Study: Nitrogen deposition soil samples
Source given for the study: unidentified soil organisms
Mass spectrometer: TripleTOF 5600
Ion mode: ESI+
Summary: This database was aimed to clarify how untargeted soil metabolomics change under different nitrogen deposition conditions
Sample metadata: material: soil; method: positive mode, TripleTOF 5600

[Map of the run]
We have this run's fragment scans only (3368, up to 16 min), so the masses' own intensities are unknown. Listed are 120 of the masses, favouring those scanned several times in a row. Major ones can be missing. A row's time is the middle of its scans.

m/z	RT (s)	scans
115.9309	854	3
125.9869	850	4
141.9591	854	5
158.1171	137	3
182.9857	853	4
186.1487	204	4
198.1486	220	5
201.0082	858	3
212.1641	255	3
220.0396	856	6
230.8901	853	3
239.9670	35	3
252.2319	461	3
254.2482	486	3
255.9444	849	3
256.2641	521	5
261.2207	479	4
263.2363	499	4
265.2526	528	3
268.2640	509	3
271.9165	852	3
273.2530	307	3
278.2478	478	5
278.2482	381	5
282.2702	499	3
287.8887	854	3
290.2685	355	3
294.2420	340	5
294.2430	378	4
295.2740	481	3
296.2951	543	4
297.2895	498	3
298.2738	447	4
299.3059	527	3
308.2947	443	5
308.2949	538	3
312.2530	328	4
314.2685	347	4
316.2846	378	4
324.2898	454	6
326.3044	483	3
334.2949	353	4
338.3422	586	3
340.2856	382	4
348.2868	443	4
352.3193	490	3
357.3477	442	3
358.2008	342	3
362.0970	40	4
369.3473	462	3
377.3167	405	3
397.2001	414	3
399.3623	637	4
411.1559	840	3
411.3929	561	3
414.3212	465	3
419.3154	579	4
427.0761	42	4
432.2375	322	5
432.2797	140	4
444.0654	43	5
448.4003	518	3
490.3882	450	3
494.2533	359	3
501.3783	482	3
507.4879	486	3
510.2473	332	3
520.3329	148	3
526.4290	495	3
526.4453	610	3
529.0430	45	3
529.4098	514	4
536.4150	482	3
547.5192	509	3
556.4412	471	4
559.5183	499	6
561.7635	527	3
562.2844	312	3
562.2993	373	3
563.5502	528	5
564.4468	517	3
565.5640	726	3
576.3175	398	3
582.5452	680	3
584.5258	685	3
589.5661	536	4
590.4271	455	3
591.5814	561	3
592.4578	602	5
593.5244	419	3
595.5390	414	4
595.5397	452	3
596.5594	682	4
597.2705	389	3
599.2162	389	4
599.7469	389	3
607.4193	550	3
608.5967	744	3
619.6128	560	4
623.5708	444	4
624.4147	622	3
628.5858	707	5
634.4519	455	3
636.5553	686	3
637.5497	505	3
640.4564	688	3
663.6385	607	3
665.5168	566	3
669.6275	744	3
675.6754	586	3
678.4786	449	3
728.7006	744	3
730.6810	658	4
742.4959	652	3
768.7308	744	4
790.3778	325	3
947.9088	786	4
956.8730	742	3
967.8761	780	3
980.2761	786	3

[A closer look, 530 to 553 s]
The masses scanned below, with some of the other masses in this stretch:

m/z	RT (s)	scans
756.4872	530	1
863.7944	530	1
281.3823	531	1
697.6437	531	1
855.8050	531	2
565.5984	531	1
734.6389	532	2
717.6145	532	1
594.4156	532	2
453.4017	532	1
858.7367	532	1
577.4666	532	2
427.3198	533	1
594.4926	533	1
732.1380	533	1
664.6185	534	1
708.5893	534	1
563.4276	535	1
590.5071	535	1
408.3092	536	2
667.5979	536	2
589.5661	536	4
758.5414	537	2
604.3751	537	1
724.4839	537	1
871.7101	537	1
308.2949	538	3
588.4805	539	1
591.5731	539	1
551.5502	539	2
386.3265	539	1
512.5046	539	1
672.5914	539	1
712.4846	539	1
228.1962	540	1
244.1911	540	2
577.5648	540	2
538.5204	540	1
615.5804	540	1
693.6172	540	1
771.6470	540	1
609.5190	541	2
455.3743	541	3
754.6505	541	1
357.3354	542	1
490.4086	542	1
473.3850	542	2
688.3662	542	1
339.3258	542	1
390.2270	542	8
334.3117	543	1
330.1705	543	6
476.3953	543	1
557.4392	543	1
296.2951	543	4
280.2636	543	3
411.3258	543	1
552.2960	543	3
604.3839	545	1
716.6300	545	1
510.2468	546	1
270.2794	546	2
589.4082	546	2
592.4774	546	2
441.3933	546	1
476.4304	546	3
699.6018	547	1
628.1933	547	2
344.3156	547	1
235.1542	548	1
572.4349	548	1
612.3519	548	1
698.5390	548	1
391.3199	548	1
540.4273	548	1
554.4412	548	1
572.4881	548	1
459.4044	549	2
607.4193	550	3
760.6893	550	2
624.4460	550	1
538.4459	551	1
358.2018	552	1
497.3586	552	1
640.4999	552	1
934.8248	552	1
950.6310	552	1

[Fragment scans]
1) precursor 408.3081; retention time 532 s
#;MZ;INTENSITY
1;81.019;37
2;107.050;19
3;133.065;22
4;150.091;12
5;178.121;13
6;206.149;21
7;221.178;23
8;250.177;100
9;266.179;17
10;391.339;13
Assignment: Ion C22H43NNaO4+, likely [M+Na]+ of C22H43NO4; structure open. This ion alone may not settle the call.
Peaks:
  m/z 107.050 C7H7O+
  m/z 133.065 C9H9O+
  m/z 150.091 C9H12NO+
  m/z 178.121 C9H17NNaO+
  m/z 250.177 C13H25NNaO2+

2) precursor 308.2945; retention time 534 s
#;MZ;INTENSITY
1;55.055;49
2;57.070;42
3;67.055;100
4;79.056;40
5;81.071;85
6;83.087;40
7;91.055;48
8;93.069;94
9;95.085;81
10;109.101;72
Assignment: Tentatively the lipid FA 20:2 amide (C20H37NO, [M+H]+).
Peaks:
  m/z 55.055 C4H7+
  m/z 57.070 C4H9+
  m/z 67.055 C5H7+
  m/z 81.071 C6H9+
  m/z 91.055 C7H7+
  m/z 95.085 C7H11+
  m/z 109.101 C8H13+

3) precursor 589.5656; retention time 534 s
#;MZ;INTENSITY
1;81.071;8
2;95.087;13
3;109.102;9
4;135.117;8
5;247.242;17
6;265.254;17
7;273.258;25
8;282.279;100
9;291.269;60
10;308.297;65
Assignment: Best ion formula, uncertain: C38H73N2O2+.
Peaks:
  m/z 95.087 C7H11+
  m/z 109.102 C8H13+
  m/z 135.117 C10H15+
  m/z 247.242 C18H31+
  m/z 265.254 C18H33O+
  m/z 273.258 C20H33+
  m/z 282.279 C18H36NO+
  m/z 291.269 C20H35O+
  m/z 308.297 C20H38NO+

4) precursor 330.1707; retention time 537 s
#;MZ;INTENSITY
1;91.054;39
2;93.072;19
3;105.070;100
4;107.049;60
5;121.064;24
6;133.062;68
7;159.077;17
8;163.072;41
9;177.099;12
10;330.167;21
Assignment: Tentatively c1cc(OCC2CO2)ccc1Cc1ccc(OCC2CO2)cc1 or a related isomer (C19H20O4, [M+NH4]+). Likely class: Benzene and substituted derivatives.
Chance of each structure for C19H20O4 [M+NH4]+:
  c1cc(OCC2CO2)ccc1Cc1ccc(OCC2CO2)cc1 30%
  c1ccc(OCC2CO2)c(Cc2ccccc2OCC2CO2)c1 12%
  c1ccc(OCC2CO2)c(Cc2ccc(OCC3CO3)cc2)c1 7%
  other 51%
Peaks:
  m/z 91.054 C7H7+
  m/z 105.070 C8H9+
  m/z 107.049 C7H7O+
  m/z 121.064 C8H9O+
  m/z 330.167 C19H24NO4+ precursor

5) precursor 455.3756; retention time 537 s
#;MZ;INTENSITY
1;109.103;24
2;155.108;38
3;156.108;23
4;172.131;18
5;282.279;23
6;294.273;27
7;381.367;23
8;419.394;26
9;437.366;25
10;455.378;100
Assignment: Neutral losses: H2O to 437.366.

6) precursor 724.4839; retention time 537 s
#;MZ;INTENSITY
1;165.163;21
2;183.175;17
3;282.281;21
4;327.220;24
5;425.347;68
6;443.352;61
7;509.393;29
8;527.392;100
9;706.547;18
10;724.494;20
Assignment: Best ion formula, uncertain: C36H70NO13+. Likely class: Saccharolipids.
Peaks:
  m/z 183.175 C12H23O+
  m/z 282.281 C18H36NO+
  m/z 527.392 C30H55O7+
  m/z 724.494 C36H70NO13+ precursor

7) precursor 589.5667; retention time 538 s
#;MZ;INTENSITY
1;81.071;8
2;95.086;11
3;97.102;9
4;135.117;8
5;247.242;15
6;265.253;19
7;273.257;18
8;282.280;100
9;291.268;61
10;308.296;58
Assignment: Ion C38H73N2O2+, likely [M+H]+ of C38H72N2O2; structure open.
Peaks:
  m/z 95.086 C7H11+
  m/z 97.102 C7H13+
  m/z 135.117 C10H15+
  m/z 247.242 C18H31+
  m/z 265.253 C18H33O+
  m/z 273.257 C20H33+
  m/z 282.280 C18H36NO+
  m/z 291.268 C20H35O+
  m/z 308.296 C20H38NO+

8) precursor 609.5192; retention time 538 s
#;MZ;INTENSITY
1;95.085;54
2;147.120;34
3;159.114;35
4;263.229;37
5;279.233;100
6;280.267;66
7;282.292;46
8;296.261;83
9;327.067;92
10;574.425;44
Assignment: Best ion formula, uncertain: C36H69N2O5+.

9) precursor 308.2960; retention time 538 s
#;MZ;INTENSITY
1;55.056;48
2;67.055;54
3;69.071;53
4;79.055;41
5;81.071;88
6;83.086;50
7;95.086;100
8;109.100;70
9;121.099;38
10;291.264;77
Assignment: Ion C20H38NO+, likely [M+H]+ of C20H37NO; structure open.
Peaks:
  m/z 67.055 C5H7+
  m/z 69.071 C5H9+
  m/z 79.055 C6H7+
  m/z 81.071 C6H9+
  m/z 83.086 C6H11+
  m/z 95.086 C7H11+
  m/z 109.100 C8H13+

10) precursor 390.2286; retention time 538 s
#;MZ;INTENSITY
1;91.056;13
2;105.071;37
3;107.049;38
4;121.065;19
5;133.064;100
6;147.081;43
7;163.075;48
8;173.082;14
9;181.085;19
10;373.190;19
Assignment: The ion is C22H32NO5+.
Peaks:
  m/z 105.071 C8H9+
  m/z 107.049 C7H7O+
  m/z 121.065 C8H9O+
  m/z 133.064 C9H9O+
  m/z 147.081 C10H11O+
  m/z 163.075 C10H11O2+
  m/z 173.082 C8H13O4+
  m/z 181.085 C10H13O3+

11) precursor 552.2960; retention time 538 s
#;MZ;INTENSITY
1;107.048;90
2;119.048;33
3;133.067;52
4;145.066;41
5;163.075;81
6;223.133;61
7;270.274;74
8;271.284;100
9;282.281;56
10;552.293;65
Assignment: Best ion formula, uncertain: C32H42NO7+. A better scan would help confirm this.

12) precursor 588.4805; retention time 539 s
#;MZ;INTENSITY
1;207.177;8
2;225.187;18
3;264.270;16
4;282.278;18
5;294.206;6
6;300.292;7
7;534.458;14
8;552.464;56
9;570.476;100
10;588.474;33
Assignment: Ion C33H66NO7+, likely [M+H]+ of C33H65NO7; structure open.
Peaks:
  m/z 264.270 C18H34N+
  m/z 282.278 C18H36NO+
  m/z 294.206 C17H28NO3+
  m/z 300.292 C18H38NO2+
  m/z 552.464 C33H62NO5+ (loss of 2 H2O)
  m/z 570.476 C33H64NO6+ (loss of H2O)

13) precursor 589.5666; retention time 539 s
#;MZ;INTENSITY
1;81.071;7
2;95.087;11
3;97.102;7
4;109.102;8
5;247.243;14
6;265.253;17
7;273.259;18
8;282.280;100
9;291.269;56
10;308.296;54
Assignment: Ion C38H73N2O2+, likely [M+H]+ of C38H72N2O2; structure open.
Peaks:
  m/z 81.071 C6H9+
  m/z 95.087 C7H11+
  m/z 97.102 C7H13+
  m/z 109.102 C8H13+
  m/z 247.243 C18H31+
  m/z 265.253 C18H33O+
  m/z 273.259 C20H33+
  m/z 282.280 C18H36NO+
  m/z 291.269 C20H35O+
  m/z 308.296 C20H38NO+

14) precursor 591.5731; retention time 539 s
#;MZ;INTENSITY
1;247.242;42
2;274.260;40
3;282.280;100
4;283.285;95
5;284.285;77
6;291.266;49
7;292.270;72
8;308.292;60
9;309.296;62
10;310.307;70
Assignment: Best ion formula, uncertain: C38H73N2O2+. The selected precursor is its M+2 isotope peak.

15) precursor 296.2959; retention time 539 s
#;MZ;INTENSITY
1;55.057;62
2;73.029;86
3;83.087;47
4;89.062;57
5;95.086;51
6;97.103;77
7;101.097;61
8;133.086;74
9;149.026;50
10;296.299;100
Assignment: Fragments with one fitting formula: 95.086 C7H11+, 83.087 C6H11+, 73.029 C3H5O2+.

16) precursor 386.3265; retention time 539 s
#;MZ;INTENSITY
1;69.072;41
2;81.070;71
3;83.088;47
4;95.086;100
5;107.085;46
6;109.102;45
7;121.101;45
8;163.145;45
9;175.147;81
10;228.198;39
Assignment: Comes out with scan 1, and together they fit one molecule, C22H43NO4, as [M+Na]+ there and [M+H]+ here. That would make the ion C22H44NO4+.

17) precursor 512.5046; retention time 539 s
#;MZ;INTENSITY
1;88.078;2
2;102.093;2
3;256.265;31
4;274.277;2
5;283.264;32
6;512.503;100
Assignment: The ion is C32H66NO3+.
Peaks:
  m/z 256.265 C16H34NO+
  m/z 274.277 C16H36NO2+
  m/z 283.264 C18H35O2+
  m/z 512.503 C32H66NO3+ precursor

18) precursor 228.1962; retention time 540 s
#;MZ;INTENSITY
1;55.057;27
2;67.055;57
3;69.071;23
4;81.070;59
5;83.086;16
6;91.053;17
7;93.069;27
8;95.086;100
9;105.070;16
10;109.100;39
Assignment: The ion is C13H26NO2+. Likely class: Fatty Acyls.
Peaks:
  m/z 67.055 C5H7+
  m/z 69.071 C5H9+
  m/z 81.070 C6H9+
  m/z 83.086 C6H11+
  m/z 91.053 C7H7+
  m/z 93.069 C7H9+
  m/z 95.086 C7H11+
  m/z 105.070 C8H9+
  m/z 109.100 C8H13+

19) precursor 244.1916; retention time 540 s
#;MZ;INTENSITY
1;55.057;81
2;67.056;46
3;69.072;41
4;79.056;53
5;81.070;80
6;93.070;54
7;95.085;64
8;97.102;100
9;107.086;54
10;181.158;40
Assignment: Ion C13H26NO3+, likely [M+H]+ of C13H25NO3; structure open.
Peaks:
  m/z 81.070 C6H9+
  m/z 93.070 C7H9+
  m/z 95.085 C7H11+
  m/z 97.102 C7H13+
  m/z 107.086 C8H11+
  m/z 181.158 C12H21O+ (loss of CH5NO2)

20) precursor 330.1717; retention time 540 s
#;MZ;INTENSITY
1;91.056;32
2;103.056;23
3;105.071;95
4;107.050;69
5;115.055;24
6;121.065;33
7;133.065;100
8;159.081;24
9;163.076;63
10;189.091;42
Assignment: C19H20O4, [M+NH4]+: 2,2`-{Methylenebis[(4,1-phenylene)oxymethylene]}bis(oxirane) or an isomer (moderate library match). c1cc(OCC2CO2)ccc1Cc1ccc(OCC2CO2)cc1.
Peaks:
  m/z 107.050 C7H7O+
  m/z 115.055 C9H7+
  m/z 121.065 C8H9O+
  m/z 133.065 C9H9O+
  m/z 159.081 C11H11O+
  m/z 163.076 C10H11O2+
  m/z 189.091 C12H13O2+

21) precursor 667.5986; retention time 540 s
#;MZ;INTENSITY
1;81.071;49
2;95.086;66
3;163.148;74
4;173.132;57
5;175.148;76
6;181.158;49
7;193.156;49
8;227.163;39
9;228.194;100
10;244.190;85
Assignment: Fragments with one fitting formula: 163.148 C12H19+, 95.086 C7H11+.

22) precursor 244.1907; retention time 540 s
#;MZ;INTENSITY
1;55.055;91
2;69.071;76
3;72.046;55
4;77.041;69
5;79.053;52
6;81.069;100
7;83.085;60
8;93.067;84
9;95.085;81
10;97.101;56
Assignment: Ion C13H26NO3+, likely [M+H]+ of C13H25NO3; structure open.
Peaks:
  m/z 55.055 C4H7+
  m/z 69.071 C5H9+
  m/z 72.046 C3H6NO+
  m/z 79.053 C6H7+
  m/z 81.069 C6H9+
  m/z 83.085 C6H11+
  m/z 95.085 C7H11+
  m/z 97.101 C7H13+

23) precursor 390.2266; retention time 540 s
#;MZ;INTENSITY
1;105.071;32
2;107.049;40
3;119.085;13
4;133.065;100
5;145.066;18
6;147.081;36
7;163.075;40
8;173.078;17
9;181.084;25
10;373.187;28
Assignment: The ion is C22H32NO5+.
Peaks:
  m/z 105.071 C8H9+
  m/z 107.049 C7H7O+
  m/z 119.085 C9H11+
  m/z 133.065 C9H9O+
  m/z 145.066 C10H9O+
  m/z 147.081 C10H11O+
  m/z 163.075 C10H11O2+

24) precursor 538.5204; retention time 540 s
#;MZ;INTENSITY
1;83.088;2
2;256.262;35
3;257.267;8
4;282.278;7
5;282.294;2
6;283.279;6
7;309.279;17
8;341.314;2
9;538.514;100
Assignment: Formula candidates: C34H68NO3+ 0.74. Top candidate: [M+H]+ of C34H67NO3. Under C34H68NO3+: fragment formulas: 309.279 C20H37O2+, 282.278 C18H36NO+, 256.262 C16H34NO+.

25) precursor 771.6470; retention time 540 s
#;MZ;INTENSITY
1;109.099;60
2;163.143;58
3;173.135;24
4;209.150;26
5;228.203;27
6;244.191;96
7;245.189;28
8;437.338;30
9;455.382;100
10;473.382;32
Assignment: Best ion formula, uncertain: C49H87O6+. Some main peaks are unassigned, so the spectrum may be mixed.

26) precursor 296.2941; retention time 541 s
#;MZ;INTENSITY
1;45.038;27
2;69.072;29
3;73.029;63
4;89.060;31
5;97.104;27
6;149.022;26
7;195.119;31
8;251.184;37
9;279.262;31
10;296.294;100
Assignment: The ion is C19H38NO+. A better scan would help confirm this. Some main peaks are unassigned, so the spectrum may be mixed.

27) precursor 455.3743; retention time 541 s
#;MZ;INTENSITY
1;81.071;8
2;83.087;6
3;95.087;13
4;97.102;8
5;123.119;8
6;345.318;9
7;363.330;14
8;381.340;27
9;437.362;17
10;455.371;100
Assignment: Best ion formula, uncertain: C27H51O5+.
Peaks:
  m/z 81.071 C6H9+
  m/z 83.087 C6H11+
  m/z 97.102 C7H13+
  m/z 345.318 C24H41O+
  m/z 381.340 C24H45O3+ (loss of C3H6O2)
  m/z 437.362 C27H49O4+ (loss of H2O)
  m/z 455.371 C27H51O5+ precursor

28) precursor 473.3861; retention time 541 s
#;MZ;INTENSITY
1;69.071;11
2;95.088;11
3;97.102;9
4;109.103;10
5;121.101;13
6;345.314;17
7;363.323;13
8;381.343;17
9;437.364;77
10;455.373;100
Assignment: Tentatively the lipid MG 24:1;O2 (C27H52O6, [M+H]+). A better scan would help confirm this.
Peaks:
  m/z 69.071 C5H9+
  m/z 97.102 C7H13+
  m/z 121.101 C9H13+
  m/z 345.314 C24H41O+
  m/z 437.364 C27H49O4+ (loss of 2 H2O)
  m/z 455.373 C27H51O5+ (loss of H2O)

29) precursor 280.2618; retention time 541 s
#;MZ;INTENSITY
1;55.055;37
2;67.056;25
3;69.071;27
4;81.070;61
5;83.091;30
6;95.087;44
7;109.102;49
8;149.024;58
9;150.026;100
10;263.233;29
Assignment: The ion is C18H34NO+. A better scan would help confirm this. Some main peaks are unassigned, so the spectrum may be mixed.

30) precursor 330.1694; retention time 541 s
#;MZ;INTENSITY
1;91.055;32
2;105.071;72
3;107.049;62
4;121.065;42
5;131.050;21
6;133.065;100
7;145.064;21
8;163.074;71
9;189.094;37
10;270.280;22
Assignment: Tentatively c1cc(OCC2CO2)ccc1Cc1ccc(OCC2CO2)cc1 or a related isomer (C19H20O4, [M+NH4]+). Likely class: Benzene and substituted derivatives.
Chance of each structure for C19H20O4 [M+NH4]+:
  c1cc(OCC2CO2)ccc1Cc1ccc(OCC2CO2)cc1 30%
  c1ccc(OCC2CO2)c(Cc2ccccc2OCC2CO2)c1 12%
  c1ccc(OCC2CO2)c(Cc2ccc(OCC3CO3)cc2)c1 7%
  other 51%
Peaks:
  m/z 91.055 C7H7+
  m/z 105.071 C8H9+
  m/z 107.049 C7H7O+
  m/z 121.065 C8H9O+
  m/z 131.050 C9H7O+
  m/z 133.065 C9H9O+

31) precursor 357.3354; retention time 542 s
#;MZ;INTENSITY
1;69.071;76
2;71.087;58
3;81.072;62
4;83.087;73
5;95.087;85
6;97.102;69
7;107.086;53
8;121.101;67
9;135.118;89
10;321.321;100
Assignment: The ion is C22H45O3+. A better scan would help confirm this.

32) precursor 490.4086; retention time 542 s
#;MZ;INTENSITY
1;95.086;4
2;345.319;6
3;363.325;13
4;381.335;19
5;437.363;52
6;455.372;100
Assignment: Appears at about the same time as scan 28, and together they fit one molecule, C27H52O6, as [M+H]+ there and [M+NH4]+ here. Tentatively the lipid MG 24:1;O2 (C27H52O6, [M+NH4]+).
Peaks:
  m/z 95.086 C7H11+
  m/z 363.325 C24H43O2+
  m/z 381.335 C24H45O3+
  m/z 437.363 C27H49O4+ (loss of 2 H2O + NH3)
  m/z 455.372 C27H51O5+ (loss of H2O + NH3)

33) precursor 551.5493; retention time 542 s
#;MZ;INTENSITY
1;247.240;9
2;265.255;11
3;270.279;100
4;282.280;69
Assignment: The ion is C35H71N2O2+.
Peaks:
  m/z 247.240 C13H31N2O2+
  m/z 270.279 C17H36NO+
  m/z 282.280 C18H36NO+

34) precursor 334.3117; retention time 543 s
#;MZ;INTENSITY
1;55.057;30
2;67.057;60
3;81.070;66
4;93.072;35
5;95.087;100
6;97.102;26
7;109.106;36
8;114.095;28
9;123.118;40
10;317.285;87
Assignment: The ion is C22H40NO+.
Peaks:
  m/z 81.070 C6H9+
  m/z 95.087 C7H11+
  m/z 97.102 C7H13+
  m/z 123.118 C9H15+
  m/z 317.285 C22H37O+ (loss of NH3)

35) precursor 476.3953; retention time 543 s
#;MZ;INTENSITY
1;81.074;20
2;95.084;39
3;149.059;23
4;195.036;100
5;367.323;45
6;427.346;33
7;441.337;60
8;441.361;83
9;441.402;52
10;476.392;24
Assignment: Neutral losses: H2O + NH3 to 441.361.

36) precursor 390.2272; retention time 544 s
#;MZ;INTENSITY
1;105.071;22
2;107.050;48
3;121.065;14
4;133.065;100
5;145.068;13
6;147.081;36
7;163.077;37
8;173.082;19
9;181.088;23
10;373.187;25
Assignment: The ion is C22H32NO5+.
Peaks:
  m/z 105.071 C8H9+
  m/z 107.050 C7H7O+
  m/z 121.065 C8H9O+
  m/z 133.065 C9H9O+
  m/z 147.081 C10H11O+
  m/z 173.082 C8H13O4+
  m/z 181.088 C10H13O3+

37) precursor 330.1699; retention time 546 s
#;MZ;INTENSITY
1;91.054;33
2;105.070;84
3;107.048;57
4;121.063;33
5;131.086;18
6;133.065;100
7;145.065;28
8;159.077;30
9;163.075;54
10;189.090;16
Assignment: C19H20O4, [M+NH4]+: 2,2`-{Methylenebis[(4,1-phenylene)oxymethylene]}bis(oxirane) or an isomer (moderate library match). c1cc(OCC2CO2)ccc1Cc1ccc(OCC2CO2)cc1.
Peaks:
  m/z 91.054 C7H7+
  m/z 107.048 C7H7O+
  m/z 133.065 C9H9O+
  m/z 145.065 C10H9O+
  m/z 163.075 C10H11O2+
  m/z 189.090 C12H13O2+

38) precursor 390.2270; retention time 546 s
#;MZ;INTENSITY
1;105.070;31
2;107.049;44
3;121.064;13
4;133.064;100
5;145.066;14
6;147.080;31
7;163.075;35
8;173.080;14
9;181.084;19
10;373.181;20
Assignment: The ion is C22H32NO5+.
Peaks:
  m/z 105.070 C8H9+
  m/z 107.049 C7H7O+
  m/z 121.064 C8H9O+
  m/z 133.064 C9H9O+
  m/z 145.066 C10H9O+
  m/z 147.080 C10H11O+
  m/z 163.075 C10H11O2+
  m/z 173.080 C8H13O4+

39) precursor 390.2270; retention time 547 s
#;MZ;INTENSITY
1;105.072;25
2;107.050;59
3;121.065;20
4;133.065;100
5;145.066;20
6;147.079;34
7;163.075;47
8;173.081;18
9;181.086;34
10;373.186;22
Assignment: The ion is C22H32NO5+.
Peaks:
  m/z 107.050 C7H7O+
  m/z 121.065 C8H9O+
  m/z 133.065 C9H9O+
  m/z 145.066 C10H9O+
  m/z 147.079 C10H11O+
  m/z 163.075 C10H11O2+
  m/z 173.081 C8H13O4+
  m/z 181.086 C10H13O3+

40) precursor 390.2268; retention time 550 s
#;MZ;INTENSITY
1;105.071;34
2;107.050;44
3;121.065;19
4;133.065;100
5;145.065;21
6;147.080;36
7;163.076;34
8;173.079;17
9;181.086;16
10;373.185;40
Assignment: The ion is C22H32NO5+.
Peaks:
  m/z 105.071 C8H9+
  m/z 107.050 C7H7O+
  m/z 121.065 C8H9O+
  m/z 133.065 C9H9O+
  m/z 145.065 C10H9O+
  m/z 147.080 C10H11O+
  m/z 163.076 C10H11O2+
  m/z 181.086 C10H13O3+

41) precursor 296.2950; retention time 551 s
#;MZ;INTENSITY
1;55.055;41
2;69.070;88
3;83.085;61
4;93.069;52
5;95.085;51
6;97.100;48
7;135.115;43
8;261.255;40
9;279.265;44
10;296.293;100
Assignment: The ion is C19H38NO+. Likely class: Fatty Acyls.
Peaks:
  m/z 55.055 C4H7+
  m/z 69.070 C5H9+
  m/z 83.085 C6H11+
  m/z 93.069 C7H9+
  m/z 95.085 C7H11+
  m/z 97.100 C7H13+
  m/z 296.293 C19H38NO+ precursor

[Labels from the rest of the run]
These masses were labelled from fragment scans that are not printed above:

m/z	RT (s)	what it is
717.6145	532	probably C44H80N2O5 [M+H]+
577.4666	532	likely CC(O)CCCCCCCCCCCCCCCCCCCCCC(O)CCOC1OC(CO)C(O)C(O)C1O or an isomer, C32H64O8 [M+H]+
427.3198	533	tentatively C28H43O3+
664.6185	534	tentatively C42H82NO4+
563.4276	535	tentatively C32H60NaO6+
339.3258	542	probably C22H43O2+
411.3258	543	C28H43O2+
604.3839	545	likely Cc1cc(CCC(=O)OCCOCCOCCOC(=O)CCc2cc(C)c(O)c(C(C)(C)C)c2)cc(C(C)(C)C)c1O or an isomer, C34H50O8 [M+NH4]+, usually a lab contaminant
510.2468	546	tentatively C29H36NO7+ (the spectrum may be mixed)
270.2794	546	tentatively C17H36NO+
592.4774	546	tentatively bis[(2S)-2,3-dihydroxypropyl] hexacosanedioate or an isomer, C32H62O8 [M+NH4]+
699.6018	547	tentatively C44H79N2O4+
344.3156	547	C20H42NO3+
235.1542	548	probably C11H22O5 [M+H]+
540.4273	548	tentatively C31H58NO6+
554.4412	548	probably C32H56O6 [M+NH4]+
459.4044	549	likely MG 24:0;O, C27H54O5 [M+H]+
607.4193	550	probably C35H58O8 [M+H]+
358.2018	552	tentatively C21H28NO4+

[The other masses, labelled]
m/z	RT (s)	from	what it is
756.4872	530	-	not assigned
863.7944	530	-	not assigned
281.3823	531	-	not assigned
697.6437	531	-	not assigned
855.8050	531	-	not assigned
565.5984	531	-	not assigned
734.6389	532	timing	probably [M+NH4]+ of the molecule that gives 717.6145 (C44H80N2O5)
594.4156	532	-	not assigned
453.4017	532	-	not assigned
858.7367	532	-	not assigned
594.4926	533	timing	probably [M+NH4]+ of the molecule that gives 577.4666 (C32H64O8)
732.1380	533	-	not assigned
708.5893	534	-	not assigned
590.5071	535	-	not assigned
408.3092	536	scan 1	probably C22H43NO4 [M+Na]+
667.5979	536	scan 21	not assigned
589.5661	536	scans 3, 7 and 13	probably C38H72N2O2 [M+H]+
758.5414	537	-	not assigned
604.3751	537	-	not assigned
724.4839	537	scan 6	tentatively C36H70NO13+
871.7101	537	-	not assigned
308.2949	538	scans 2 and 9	tentatively FA 20:2 amide, C20H37NO [M+H]+
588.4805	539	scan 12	probably C33H65NO7 [M+H]+
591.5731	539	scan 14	perhaps an isotope peak of C38H73N2O2+
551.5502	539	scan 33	C35H71N2O2+
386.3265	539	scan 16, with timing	probably [M+H]+ of the molecule that gives 408.3092 (C22H43NO4)
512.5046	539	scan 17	C32H66NO3+
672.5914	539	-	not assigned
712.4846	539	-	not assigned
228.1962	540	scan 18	C13H26NO2+
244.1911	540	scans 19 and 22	probably C13H25NO3 [M+H]+
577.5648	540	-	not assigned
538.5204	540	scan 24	not assigned
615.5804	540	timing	probably [2M+H]+ of the molecule that gives 308.2949 (tentatively FA 20:2 amide)
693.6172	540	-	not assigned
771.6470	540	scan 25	tentatively C49H87O6+ (the spectrum may be mixed)
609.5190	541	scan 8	tentatively C36H69N2O5+
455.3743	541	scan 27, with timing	probably [M+H-H2O]+ of the molecule that gives 473.3850 (tentatively MG 24:1;O2)
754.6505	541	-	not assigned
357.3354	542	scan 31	probably C22H45O3+
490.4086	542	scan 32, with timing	probably [M+NH4]+ of the molecule that gives 473.3850 (tentatively MG 24:1;O2)
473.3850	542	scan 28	tentatively MG 24:1;O2, C27H52O6 [M+H]+
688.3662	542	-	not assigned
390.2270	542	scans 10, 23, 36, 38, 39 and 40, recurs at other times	C22H32NO5+ (perhaps background, or a peak's tail)
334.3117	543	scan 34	C22H40NO+
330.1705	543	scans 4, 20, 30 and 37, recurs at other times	tentatively c1cc(OCC2CO2)ccc1Cc1ccc(OCC2CO2)cc1 or an isomer, C19H20O4 [M+NH4]+, usually a lab contaminant (perhaps background, or a peak's tail)
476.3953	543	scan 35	not assigned
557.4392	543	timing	probably [M+H-H2O]+ of the molecule that gives 592.4774 (C32H62O8)
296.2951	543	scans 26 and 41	probably C19H38NO+ (the spectrum may be mixed)
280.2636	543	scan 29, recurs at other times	probably C18H34NO+ (the spectrum may be mixed) (perhaps background, or a peak's tail)
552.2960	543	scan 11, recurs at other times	tentatively C32H42NO7+ (perhaps background, or a peak's tail)
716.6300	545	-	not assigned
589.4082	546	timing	probably [M+H-H2O]+ of the molecule that gives 607.4193 (C35H58O8)
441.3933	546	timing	probably [M+H-H2O]+ of the molecule that gives 459.4044 (likely MG 24:0;O)
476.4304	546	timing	probably [M+NH4]+ of the molecule that gives 459.4044 (likely MG 24:0;O)
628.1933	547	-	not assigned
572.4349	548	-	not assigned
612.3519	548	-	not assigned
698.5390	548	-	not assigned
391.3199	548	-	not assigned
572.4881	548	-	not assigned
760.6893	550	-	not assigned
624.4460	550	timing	probably [M+NH4]+ of the molecule that gives 607.4193 (C35H58O8)
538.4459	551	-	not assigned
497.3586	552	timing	probably [M+K]+ of the molecule that gives 459.4044 (likely MG 24:0;O)
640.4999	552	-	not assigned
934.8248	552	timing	probably [2M+NH4]+ of the molecule that gives 459.4044 (likely MG 24:0;O)
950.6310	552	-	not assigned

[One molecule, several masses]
- At 532 s, 2 masses probably come from one molecule, C44H80N2O5: 717.6145 [M+H]+ and 734.6389 [M+NH4]+.
- At 532 s, 2 masses probably come from one molecule, likely CC(O)CCCCCCCCCCCCCCCCCCCCCC(O)CCOC1OC(CO)C(O)C(O)C1O or an isomer (C32H64O8): 577.4666 [M+H]+ and 594.4926 [M+NH4]+.
- At 536 s, 2 masses probably come from one molecule, C22H43NO4: 408.3092 [M+Na]+ and 386.3265 [M+H]+.
- At 538 s, 2 masses probably come from one molecule, tentatively FA 20:2 amide (C20H37NO): 308.2949 [M+H]+ and 615.5804 [2M+H]+.
- At 542 s, 3 masses probably come from one molecule, tentatively MG 24:1;O2 (C27H52O6): 473.3850 [M+H]+, 490.4086 [M+NH4]+ and 455.3743 [M+H-H2O]+.
- At 546 s, 2 masses probably come from one molecule, tentatively bis[(2S)-2,3-dihydroxypropyl] hexacosanedioate or an isomer (C32H62O8): 592.4774 [M+NH4]+ and 557.4392 [M+H-H2O]+.
- At 549 s, 5 masses probably come from one molecule, likely MG 24:0;O (C27H54O5): 459.4044 [M+H]+, 476.4304 [M+NH4]+, 497.3586 [M+K]+, 441.3933 [M+H-H2O]+ and 934.8248 [2M+NH4]+.
- At 550 s, 3 masses probably come from one molecule, C35H58O8: 607.4193 [M+H]+, 624.4460 [M+NH4]+ and 589.4082 [M+H-H2O]+.